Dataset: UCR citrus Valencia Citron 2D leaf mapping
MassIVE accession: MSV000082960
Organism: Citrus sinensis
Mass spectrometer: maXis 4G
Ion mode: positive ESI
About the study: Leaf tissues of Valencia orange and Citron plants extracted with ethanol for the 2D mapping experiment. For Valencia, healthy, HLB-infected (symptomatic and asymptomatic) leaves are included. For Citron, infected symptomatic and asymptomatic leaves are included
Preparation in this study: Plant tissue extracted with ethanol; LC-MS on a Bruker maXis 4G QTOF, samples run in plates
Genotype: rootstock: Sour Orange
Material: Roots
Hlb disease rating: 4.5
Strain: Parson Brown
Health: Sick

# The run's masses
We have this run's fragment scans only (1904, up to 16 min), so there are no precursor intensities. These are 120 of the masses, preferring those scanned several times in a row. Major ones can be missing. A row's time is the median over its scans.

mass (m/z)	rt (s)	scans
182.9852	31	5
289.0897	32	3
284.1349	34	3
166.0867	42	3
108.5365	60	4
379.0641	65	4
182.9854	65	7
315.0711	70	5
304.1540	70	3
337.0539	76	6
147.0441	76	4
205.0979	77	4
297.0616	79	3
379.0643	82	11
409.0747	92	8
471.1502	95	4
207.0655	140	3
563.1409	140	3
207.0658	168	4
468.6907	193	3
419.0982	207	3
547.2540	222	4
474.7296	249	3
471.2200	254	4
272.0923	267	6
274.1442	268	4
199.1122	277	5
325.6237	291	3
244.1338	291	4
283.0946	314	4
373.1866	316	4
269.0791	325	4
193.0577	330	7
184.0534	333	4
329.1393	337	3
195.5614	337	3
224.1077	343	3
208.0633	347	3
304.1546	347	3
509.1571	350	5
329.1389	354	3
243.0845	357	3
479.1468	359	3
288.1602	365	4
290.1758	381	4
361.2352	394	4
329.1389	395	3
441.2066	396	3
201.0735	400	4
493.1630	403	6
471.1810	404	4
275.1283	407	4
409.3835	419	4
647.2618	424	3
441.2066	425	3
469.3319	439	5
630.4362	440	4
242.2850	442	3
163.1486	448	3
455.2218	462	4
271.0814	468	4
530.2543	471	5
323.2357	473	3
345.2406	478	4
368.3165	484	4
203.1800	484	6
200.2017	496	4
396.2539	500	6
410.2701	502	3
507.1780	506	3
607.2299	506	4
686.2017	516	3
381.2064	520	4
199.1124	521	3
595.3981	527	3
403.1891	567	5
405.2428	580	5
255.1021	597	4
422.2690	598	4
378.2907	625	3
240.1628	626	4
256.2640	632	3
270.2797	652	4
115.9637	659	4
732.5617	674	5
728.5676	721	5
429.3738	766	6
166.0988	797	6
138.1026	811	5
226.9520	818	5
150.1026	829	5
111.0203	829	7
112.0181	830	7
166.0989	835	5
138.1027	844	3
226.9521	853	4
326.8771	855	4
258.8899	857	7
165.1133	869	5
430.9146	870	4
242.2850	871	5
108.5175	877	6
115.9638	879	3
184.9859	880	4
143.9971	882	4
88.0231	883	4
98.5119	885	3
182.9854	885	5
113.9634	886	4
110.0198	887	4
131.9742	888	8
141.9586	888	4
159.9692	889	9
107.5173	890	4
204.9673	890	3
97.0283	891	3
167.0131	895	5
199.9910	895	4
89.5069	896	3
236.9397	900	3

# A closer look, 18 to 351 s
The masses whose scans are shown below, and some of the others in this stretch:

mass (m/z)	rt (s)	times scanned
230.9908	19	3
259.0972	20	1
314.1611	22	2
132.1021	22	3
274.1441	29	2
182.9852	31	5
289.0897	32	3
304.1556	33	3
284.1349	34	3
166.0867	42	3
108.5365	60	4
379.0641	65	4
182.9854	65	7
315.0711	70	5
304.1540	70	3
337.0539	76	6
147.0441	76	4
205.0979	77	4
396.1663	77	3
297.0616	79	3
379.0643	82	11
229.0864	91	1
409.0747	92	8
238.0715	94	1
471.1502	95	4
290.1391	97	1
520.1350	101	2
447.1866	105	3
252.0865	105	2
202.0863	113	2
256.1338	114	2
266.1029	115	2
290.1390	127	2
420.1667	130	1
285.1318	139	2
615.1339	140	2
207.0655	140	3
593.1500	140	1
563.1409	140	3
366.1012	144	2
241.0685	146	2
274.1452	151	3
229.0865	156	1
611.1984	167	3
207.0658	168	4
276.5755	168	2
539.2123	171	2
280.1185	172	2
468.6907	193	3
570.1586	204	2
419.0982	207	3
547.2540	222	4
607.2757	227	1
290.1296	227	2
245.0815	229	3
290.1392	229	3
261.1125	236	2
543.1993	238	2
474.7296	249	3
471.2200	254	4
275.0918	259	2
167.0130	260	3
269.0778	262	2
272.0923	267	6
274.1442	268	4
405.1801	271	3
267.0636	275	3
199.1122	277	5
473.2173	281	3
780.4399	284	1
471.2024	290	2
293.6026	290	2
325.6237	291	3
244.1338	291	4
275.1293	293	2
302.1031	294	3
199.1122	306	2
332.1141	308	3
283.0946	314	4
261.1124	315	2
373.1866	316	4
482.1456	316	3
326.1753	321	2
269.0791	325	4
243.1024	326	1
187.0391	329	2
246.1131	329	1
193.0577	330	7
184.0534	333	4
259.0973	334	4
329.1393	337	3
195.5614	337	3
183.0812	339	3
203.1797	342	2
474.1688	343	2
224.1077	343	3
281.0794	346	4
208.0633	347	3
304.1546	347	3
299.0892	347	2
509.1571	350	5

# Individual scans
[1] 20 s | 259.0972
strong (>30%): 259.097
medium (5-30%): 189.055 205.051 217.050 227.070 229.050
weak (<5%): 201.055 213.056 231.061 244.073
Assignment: The ion is C15H15O4+.
Assigned peaks:
259.097 = C15H15O4+ (precursor)
229.050 = C13H9O4+
227.070 = C14H11O3+
217.050 = C12H9O4+
213.056 = C13H9O3+
205.051 = C11H9O4+
201.055 = C12H9O3+
189.055 = C11H9O3+

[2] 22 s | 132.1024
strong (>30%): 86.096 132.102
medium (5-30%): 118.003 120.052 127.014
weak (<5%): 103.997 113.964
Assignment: Ion C6H14NO2+, likely [M+H]+ of C6H13NO2; structure open. Likely class: Carboxylic acids and derivatives.
Assigned peaks:
132.102 = C6H14NO2+ (precursor)
86.096 = C5H12N+
Candidates for C6H13NO2 [M+H]+, with the chance of each:
Isoleucine, CCC(C)C(N)C(=O)O: 21%
Leucine, CC(C)CC(N)C(=O)O: 6%
none of these: 73%

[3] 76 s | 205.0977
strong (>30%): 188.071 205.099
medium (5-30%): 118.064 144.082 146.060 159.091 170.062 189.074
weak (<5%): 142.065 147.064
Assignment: C11H12N2O2, seen as [M+H]+. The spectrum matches Tryptophan, NC(Cc1c[nH]c2ccccc12)C(=O)O (MSI level 2). Ambiguous: O=C(O)CNCc1c[nH]c2ccccc12 fits too. (Organoheterocyclic compounds / Indoles and derivatives).
Assigned peaks:
205.099 = C11H13N2O2+ (precursor)
188.071 = C11H10NO2+
159.091 = C10H11N2+
146.060 = C9H8NO+
144.082 = C10H10N+
118.064 = C8H8N+

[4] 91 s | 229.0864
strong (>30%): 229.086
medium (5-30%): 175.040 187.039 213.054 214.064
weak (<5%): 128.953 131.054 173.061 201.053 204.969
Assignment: The ion is C14H13O3+.
Assigned peaks:
229.086 = C14H13O3+ (precursor)
213.054 = C13H9O3+
201.053 = C12H9O3+
187.039 = C11H7O3+
175.040 = C10H7O3+
173.061 = C11H9O2+

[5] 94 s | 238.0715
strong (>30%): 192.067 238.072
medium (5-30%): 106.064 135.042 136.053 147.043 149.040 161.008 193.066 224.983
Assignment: Ion C11H12NO5+, likely [M+H]+ of C11H11NO5; structure open.
Assigned peaks:
238.072 = C11H12NO5+ (precursor)
192.067 = C10H10NO3+
147.043 = C9H7O2+

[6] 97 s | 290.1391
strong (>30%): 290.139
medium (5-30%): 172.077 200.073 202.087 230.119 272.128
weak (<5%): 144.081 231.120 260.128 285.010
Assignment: Ion C16H20NO4+, likely [M+H]+ of C16H19NO4; structure open. Likely class: Quinolines and derivatives.
Assigned peaks:
290.139 = C16H20NO4+ (precursor)
272.128 = C16H18NO3+
260.128 = C15H18NO3+
230.119 = C14H16NO2+
202.087 = C12H12NO2+
172.077 = C11H10NO+
144.081 = C10H10N+

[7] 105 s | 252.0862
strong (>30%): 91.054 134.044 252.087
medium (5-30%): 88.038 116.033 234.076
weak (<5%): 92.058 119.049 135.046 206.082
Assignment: Level 3: C12H13NO5 | [M+H]+ | Phenylacetylaspartic acid or isomer | C(=O)(Cc1ccccc1)NC(CC(=O)O)C(=O)O. Compound class: Carboxylic acids and derivatives.
Assigned peaks:
252.087 = C12H14NO5+ (precursor)
234.076 = C12H12NO4+
206.082 = C11H12NO3+
134.044 = C4H8NO4+
116.033 = C4H6NO3+
91.054 = C7H7+
88.038 = C3H6NO2+

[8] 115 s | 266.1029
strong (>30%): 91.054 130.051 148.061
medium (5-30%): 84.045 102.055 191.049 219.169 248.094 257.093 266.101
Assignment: C13H15NO5, [M+H]+: N-Phenylacetylglutamic acid or an isomer (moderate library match). O=C(O)CCC(NC(=O)Cc1ccccc1)C(=O)O. (Carboxylic acids and derivatives).
Assigned peaks:
266.101 = C13H16NO5+ (precursor)
148.061 = C5H10NO4+
130.051 = C5H8NO3+
102.055 = C4H8NO2+
91.054 = C7H7+
84.045 = C4H6NO+

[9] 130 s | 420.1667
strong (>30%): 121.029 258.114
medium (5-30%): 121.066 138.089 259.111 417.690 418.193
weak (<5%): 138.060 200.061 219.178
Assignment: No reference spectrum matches. No formula scored well. Precursor loses C6H10O5 to 258.114. Fragments with one fitting formula: 121.066 C8H9O+.

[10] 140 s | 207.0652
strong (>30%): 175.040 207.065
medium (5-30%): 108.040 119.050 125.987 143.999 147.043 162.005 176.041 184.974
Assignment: The ion is C11H11O4+. Possibly formed in the source.
Assigned peaks:
207.065 = C11H11O4+ (precursor)
175.040 = C10H7O3+
147.043 = C9H7O2+
119.050 = C8H7O+

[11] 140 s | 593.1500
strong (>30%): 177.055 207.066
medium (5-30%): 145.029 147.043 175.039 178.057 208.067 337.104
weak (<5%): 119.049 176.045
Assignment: Ion C27H29O15+, likely [M+H]+ of C27H28O15; structure open. Likely class: Organooxygen compounds.
Assigned peaks:
337.104 = C20H17O5+
207.066 = C11H11O4+
177.055 = C10H9O3+
175.039 = C10H7O3+
147.043 = C9H7O2+
145.029 = C9H5O2+

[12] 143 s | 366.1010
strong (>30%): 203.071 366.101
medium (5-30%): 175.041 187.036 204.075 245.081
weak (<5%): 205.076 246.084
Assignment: The ion is C17H20NO6S+. Likely class: Coumarins and derivatives.
Assigned peaks:
366.101 = C17H20NO6S+ (precursor)
245.081 = C14H13O4+
203.071 = C12H11O3+
175.041 = C7H11O3S+

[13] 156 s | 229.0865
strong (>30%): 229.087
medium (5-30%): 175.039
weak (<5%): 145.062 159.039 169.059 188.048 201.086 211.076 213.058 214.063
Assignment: The ion is C14H13O3+.
Assigned peaks:
229.087 = C14H13O3+ (precursor)
211.076 = C14H11O2+
175.039 = C10H7O3+

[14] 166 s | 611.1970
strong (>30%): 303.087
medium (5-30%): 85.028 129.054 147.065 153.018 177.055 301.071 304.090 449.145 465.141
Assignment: Formula C28H34O15, ion [M+H]+. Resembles Hesperidin (COc1ccc(C2CC(=O)c3c(O)cc(OC4OC(COC5OC(C)C(O)C(O)C5O)C(O)C(O)C4O)cc3O2)cc1O) but not peak for peak; possibly an isomer. The isomer Neohesperidin (COc1ccc(C2CC(=O)c3c(O)cc(OC4OC(CO)C(O)C(O)C4OC4OC(C)C(O)C(O)C4O)cc3O2)cc1O) fits about as well. (Flavonoids).
Assigned peaks:
465.141 = C22H25O11+
449.145 = C22H25O10+
303.087 = C16H15O6+
177.055 = C10H9O3+
153.018 = C7H5O4+
147.065 = C6H11O4+
129.054 = C6H9O3+
85.028 = C4H5O2+

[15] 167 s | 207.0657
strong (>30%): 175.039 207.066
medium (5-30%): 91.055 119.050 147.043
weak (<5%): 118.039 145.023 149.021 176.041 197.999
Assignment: The ion is C11H11O4+. Likely class: Cinnamic acids and derivatives. Possibly formed in the source.
Assigned peaks:
207.066 = C11H11O4+ (precursor)
175.039 = C10H7O3+
147.043 = C9H7O2+
119.050 = C8H7O+
91.055 = C7H7+

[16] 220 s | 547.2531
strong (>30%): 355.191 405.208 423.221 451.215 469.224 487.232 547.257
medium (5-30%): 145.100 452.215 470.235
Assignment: The ion is C29H39O10+.
Assigned peaks:
547.257 = C29H39O10+ (precursor)
487.232 = C27H35O8+
469.224 = C27H33O7+
451.215 = C27H31O6+
405.208 = C26H29O4+
355.191 = C22H27O4+
145.100 = C11H13+

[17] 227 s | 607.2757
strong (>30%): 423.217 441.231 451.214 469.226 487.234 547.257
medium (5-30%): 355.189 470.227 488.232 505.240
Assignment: Ion C31H43O12+, likely [M+H]+ of C31H42O12; structure open.
Assigned peaks:
547.257 = C29H39O10+
505.240 = C27H37O9+
487.234 = C27H35O8+
451.214 = C20H35O11+
423.217 = C26H31O5+
355.189 = C22H27O4+

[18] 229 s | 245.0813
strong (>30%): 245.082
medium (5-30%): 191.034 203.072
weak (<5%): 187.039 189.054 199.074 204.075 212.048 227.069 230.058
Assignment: The ion is C14H13O4+. Likely class: Coumarins and derivatives.
Assigned peaks:
245.082 = C14H13O4+ (precursor)
227.069 = C14H11O3+
203.072 = C12H11O3+
199.074 = C13H11O2+
191.034 = C10H7O4+
189.054 = C11H9O3+
187.039 = C11H7O3+

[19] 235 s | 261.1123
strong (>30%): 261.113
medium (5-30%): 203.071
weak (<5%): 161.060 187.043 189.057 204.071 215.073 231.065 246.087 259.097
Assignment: The ion is C15H17O4+.
Assigned peaks:
261.113 = C15H17O4+ (precursor)
231.065 = C13H11O4+
203.071 = C12H11O3+
161.060 = C10H9O2+

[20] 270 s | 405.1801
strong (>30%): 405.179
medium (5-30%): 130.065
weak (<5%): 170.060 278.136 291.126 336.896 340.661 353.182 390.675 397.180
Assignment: Ion C24H25N2O4+, likely [M+H]+ of C24H24N2O4; structure open. This scan alone may not settle the call.
Assigned peaks:
405.179 = C24H25N2O4+ (precursor)
170.060 = C11H8NO+
130.065 = C9H8N+

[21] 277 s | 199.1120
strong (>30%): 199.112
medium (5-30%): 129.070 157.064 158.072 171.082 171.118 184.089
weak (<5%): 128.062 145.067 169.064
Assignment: The ion is C14H15O+.
Assigned peaks:
199.112 = C14H15O+ (precursor)
171.118 = C13H15+
171.082 = C12H11O+
169.064 = C12H9O+
157.064 = C11H9O+
129.070 = C10H9+

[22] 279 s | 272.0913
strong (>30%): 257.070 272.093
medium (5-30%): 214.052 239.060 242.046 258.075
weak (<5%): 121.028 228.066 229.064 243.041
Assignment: Ion C15H14NO4+, likely [M+H]+ of C15H13NO4; structure open.
Assigned peaks:
272.093 = C15H14NO4+ (precursor)
242.046 = C13H8NO4+
214.052 = C12H8NO3+

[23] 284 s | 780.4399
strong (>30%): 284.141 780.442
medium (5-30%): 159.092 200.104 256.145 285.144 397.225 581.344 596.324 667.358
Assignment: Ion C39H58N9O8+, likely [M+H]+ of C39H57N9O8; structure open. Likely class: Carboxylic acids and derivatives.
Assigned peaks:
780.442 = C39H58N9O8+ (precursor)
256.145 = C15H18N3O+
200.104 = C8H14N3O3+
159.092 = C10H11N2+

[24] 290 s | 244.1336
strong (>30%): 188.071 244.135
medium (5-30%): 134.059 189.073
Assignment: Ion C15H18NO2+, likely [M+H]+ of C15H17NO2; structure open. Likely class: Quinolines and derivatives.
Assigned peaks:
244.135 = C15H18NO2+ (precursor)
188.071 = C11H10NO2+
134.059 = C8H8NO+
Candidates for C15H17NO2 [M+H]+, with the chance of each:
Cn1c(=O)c2c(c3ccccc31)OC(C)(C)CC2: 20%
none of these: 80%

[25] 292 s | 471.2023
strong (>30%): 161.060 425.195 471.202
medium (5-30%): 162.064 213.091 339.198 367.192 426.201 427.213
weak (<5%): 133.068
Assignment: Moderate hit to Limonin, CC1(C)OC2CC(=O)OCC23C1CC(=O)C1(C)C3CCC2(C)C(c3ccoc3)OC(=O)C3OC321; C26H30O8 as [M+H]+. The formula is firmer than the structure. Compound class: Lipids and lipid-like molecules / Prenol lipids.
Assigned peaks:
471.202 = C26H31O8+ (precursor)
427.213 = C25H31O6+
425.195 = C25H29O6+
367.192 = C23H27O4+
339.198 = C22H27O3+
213.091 = C14H13O2+
161.060 = C10H9O2+

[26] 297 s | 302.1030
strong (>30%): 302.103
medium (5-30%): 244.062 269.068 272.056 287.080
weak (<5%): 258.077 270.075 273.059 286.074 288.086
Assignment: Ion C16H16NO5+, likely [M+H]+ of C16H15NO5; structure open. Likely class: Quinolines and derivatives.
Assigned peaks:
302.103 = C16H16NO5+ (precursor)
272.056 = C14H10NO5+
270.075 = C15H12NO4+
258.077 = C14H12NO4+
244.062 = C13H10NO4+

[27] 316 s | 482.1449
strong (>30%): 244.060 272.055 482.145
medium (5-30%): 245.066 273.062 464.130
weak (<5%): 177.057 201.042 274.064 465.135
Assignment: Ion C25H24NO9+, likely [M+H]+ of C25H23NO9; structure open.
Assigned peaks:
482.145 = C25H24NO9+ (precursor)
464.130 = C25H22NO8+
273.062 = C11H13O8+
272.055 = C14H10NO5+
244.060 = C13H10NO4+

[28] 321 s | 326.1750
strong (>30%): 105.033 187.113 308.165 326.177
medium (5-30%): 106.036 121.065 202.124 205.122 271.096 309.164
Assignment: Ion C20H24NO3+, likely [M+H]+ of C20H23NO3; structure open.
Assigned peaks:
326.177 = C20H24NO3+ (precursor)
308.165 = C20H22NO2+
205.122 = C13H17O2+
202.124 = C13H16NO+
187.113 = C13H15O+
121.065 = C8H9O+
105.033 = C7H5O+

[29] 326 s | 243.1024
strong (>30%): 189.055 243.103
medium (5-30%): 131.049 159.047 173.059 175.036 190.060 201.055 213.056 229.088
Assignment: The ion is C15H15O3+. Likely class: Coumarins and derivatives.
Assigned peaks:
243.103 = C15H15O3+ (precursor)
213.056 = C13H9O3+
201.055 = C12H9O3+
189.055 = C11H9O3+
173.059 = C11H9O2+
131.049 = C9H7O+

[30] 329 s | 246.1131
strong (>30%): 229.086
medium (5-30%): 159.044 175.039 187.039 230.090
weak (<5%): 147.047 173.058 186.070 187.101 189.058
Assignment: The ion is C14H16NO3+. Likely class: Coumarins and derivatives.
Assigned peaks:
229.086 = C14H13O3+
187.039 = C11H7O3+
175.039 = C10H7O3+
159.044 = C10H7O2+
Candidates, with the chance of each:
Seselin, CC1(C)C=Cc2c(ccc3ccc(=O)oc23)O1 as [M+NH4]+: 10%
3-amino-2,2-dimethyl-3,4-dihydropyrano[3,2-g]chromen-8-one, CC1(C)Oc2cc3oc(=O)ccc3cc2CC1N as [M+H]+: 8%
2,2-dimethylpyrano[3,2-h]chromen-9-one, CC1(C)C=Cc2ccc3ccc(=O)oc3c2O1 as [M+NH4]+: 4%
angenomalin, C=C(C)C1Cc2c(ccc3ccc(=O)oc23)O1 as [M+NH4]+: 3%
none of these: 75%

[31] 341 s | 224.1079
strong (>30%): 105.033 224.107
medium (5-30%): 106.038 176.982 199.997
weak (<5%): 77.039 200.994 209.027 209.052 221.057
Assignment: The ion is C15H14NO+. This scan alone may not settle the call.
Assigned peaks:
224.107 = C15H14NO+ (precursor)
105.033 = C7H5O+

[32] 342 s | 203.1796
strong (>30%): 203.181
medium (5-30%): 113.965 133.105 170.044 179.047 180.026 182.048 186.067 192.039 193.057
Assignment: The ion is C15H23+. This scan alone may not settle the call.

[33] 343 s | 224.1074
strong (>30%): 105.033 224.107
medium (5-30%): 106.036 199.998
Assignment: The ion is C15H14NO+. This scan alone may not settle the call.
Assigned peaks:
224.107 = C15H14NO+ (precursor)
105.033 = C7H5O+

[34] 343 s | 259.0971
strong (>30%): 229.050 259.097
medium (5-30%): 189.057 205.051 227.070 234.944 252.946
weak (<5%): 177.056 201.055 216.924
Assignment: Ion C15H15O4+, likely [M+H]+ of C15H14O4; structure open.
Assigned peaks:
259.097 = C15H15O4+ (precursor)
229.050 = C13H9O4+
227.070 = C14H11O3+
205.051 = C11H9O4+
201.055 = C12H9O3+
177.056 = C10H9O3+
Candidates for C15H14O4 [M+H]+, with the chance of each:
Xanthoxyletin, COc1c2c(cc3oc(=O)ccc13)OC(C)(C)C=C2: 24%
5-Methoxyseselin, COc1cc2c(c3oc(=O)ccc13)C=CC(C)(C)O2: 7%
none of these: 69%

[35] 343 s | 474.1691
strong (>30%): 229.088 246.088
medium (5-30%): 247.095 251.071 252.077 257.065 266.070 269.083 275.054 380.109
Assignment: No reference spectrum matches. Ranked ion formulas (unconfirmed): C23H28N3O6S+ 0.11.

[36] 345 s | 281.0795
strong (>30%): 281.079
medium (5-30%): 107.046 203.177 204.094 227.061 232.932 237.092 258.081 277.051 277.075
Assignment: Ion formula probably C15H14NaO4+. This scan alone may not settle the call.

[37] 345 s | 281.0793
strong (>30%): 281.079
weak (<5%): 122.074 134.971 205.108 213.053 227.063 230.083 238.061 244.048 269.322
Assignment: Ion formula probably C15H14NaO4+. This scan alone may not settle the call.

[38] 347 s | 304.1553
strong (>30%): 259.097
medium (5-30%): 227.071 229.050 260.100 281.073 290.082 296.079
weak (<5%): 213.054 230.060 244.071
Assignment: Ion formula probably C17H22NO4+.
Assigned peaks:
259.097 = C15H15O4+
227.071 = C14H11O3+

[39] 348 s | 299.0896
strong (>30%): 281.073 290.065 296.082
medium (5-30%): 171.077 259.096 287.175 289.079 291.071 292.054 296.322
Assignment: Ion formula probably C15H16NaO5+. This scan alone may not settle the call. Much of the strong signal is not assigned to this ion.

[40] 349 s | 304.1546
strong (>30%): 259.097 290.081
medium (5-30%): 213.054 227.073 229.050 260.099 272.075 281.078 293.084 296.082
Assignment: Ion formula probably C17H22NO4+. This scan alone may not settle the call. Much of the strong signal is not assigned to this ion.

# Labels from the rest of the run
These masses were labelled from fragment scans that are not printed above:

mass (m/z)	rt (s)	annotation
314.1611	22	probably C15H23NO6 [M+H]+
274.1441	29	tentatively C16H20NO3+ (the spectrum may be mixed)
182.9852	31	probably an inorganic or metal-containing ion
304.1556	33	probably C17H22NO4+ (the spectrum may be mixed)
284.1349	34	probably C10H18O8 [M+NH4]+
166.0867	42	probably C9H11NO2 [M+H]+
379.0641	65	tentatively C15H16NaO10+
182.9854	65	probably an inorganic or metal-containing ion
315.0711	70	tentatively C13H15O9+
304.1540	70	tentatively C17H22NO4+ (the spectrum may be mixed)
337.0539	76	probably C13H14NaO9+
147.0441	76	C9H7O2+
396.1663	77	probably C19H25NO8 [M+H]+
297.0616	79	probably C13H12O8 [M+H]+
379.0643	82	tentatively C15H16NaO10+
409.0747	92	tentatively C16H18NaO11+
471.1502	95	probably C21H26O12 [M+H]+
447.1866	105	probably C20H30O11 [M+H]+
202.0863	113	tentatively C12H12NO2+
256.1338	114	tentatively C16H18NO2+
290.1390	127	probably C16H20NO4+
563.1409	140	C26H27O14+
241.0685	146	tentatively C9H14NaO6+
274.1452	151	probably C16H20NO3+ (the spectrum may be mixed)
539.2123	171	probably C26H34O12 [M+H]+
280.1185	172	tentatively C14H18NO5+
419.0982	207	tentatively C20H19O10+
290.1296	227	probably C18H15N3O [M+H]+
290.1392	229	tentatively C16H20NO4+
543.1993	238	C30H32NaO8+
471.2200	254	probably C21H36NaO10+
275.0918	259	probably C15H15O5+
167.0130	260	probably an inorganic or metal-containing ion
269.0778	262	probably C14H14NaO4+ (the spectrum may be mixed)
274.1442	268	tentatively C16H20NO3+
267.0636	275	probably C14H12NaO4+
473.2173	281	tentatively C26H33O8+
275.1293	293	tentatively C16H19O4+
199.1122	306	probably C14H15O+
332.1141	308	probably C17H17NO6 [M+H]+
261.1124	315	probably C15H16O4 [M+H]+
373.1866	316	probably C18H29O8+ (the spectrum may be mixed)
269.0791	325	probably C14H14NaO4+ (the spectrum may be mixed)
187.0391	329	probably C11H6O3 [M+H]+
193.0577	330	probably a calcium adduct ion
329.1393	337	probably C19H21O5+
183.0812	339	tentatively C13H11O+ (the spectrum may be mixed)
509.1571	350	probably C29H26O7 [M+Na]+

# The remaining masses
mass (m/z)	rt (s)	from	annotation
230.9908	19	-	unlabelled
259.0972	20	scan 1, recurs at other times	C15H15O4+ (perhaps background, or a peak's tail)
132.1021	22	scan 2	probably C6H13NO2 [M+H]+
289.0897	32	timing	probably [M+Na]+ of the molecule that gives 284.1349 (C10H18O8)
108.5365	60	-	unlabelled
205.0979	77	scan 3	putatively Tryptophan or an isomer, C11H12N2O2 [M+H]+
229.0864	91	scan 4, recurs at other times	C14H13O3+ (perhaps background, or a peak's tail)
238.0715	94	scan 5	probably C11H11NO5 [M+H]+
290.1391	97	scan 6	probably C16H19NO4 [M+H]+
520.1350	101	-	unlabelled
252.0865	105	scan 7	tentatively Phenylacetylaspartic acid or an isomer, C12H13NO5 [M+H]+
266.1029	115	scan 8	tentatively N-Phenylacetylglutamic acid or an isomer, C13H15NO5 [M+H]+
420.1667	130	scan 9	unlabelled
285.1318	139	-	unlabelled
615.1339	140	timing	probably [M+Na]+ of the molecule that gives 593.1500 (C27H28O15)
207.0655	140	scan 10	C11H11O4+
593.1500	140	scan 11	probably C27H28O15 [M+H]+
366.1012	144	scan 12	C17H20NO6S+
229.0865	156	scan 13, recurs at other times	C14H13O3+ (perhaps background, or a peak's tail)
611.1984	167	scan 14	tentatively Hesperidin or an isomer, C28H34O15 [M+H]+
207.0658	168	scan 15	C11H11O4+
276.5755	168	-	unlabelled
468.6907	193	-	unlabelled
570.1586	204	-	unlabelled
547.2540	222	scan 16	C29H39O10+
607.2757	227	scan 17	probably C31H42O12 [M+H]+
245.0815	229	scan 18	C14H13O4+
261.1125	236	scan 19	C15H17O4+
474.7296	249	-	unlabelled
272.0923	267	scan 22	probably C15H13NO4 [M+H]+
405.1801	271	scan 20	probably C24H24N2O4 [M+H]+
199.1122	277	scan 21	C14H15O+
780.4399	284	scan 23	probably C39H57N9O8 [M+H]+
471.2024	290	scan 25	tentatively Limonin or an isomer, C26H30O8 [M+H]+
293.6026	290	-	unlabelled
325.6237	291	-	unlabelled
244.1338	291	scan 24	probably C15H17NO2 [M+H]+
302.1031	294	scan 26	probably C16H15NO5 [M+H]+
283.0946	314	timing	probably [M+Na]+ of the molecule that gives 261.1124 (C15H16O4)
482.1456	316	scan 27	probably C25H23NO9 [M+H]+
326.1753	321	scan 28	probably C20H23NO3 [M+H]+
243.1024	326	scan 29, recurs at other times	C15H15O3+ (perhaps background, or a peak's tail)
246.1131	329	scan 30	C14H16NO3+
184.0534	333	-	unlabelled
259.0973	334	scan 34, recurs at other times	probably C15H14O4 [M+H]+ (perhaps background, or a peak's tail)
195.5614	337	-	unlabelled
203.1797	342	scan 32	probably C15H23+
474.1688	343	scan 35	unlabelled
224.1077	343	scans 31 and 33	probably C15H14NO+
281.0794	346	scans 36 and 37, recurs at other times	tentatively C15H14NaO4+ (perhaps background, or a peak's tail)
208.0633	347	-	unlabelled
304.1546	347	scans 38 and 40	tentatively C17H22NO4+
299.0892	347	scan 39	tentatively C15H16NaO5+ (the spectrum may be mixed)

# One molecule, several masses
- At 34 s, 2 masses probably come from one molecule, C10H18O8: 284.1349 [M+NH4]+ and 289.0897 [M+Na]+.
- At 140 s, 2 masses probably come from one molecule, C27H28O15: 593.1500 [M+H]+ and 615.1339 [M+Na]+.
- At 315 s, 2 masses probably come from one molecule, C15H16O4: 261.1124 [M+H]+ and 283.0946 [M+Na]+.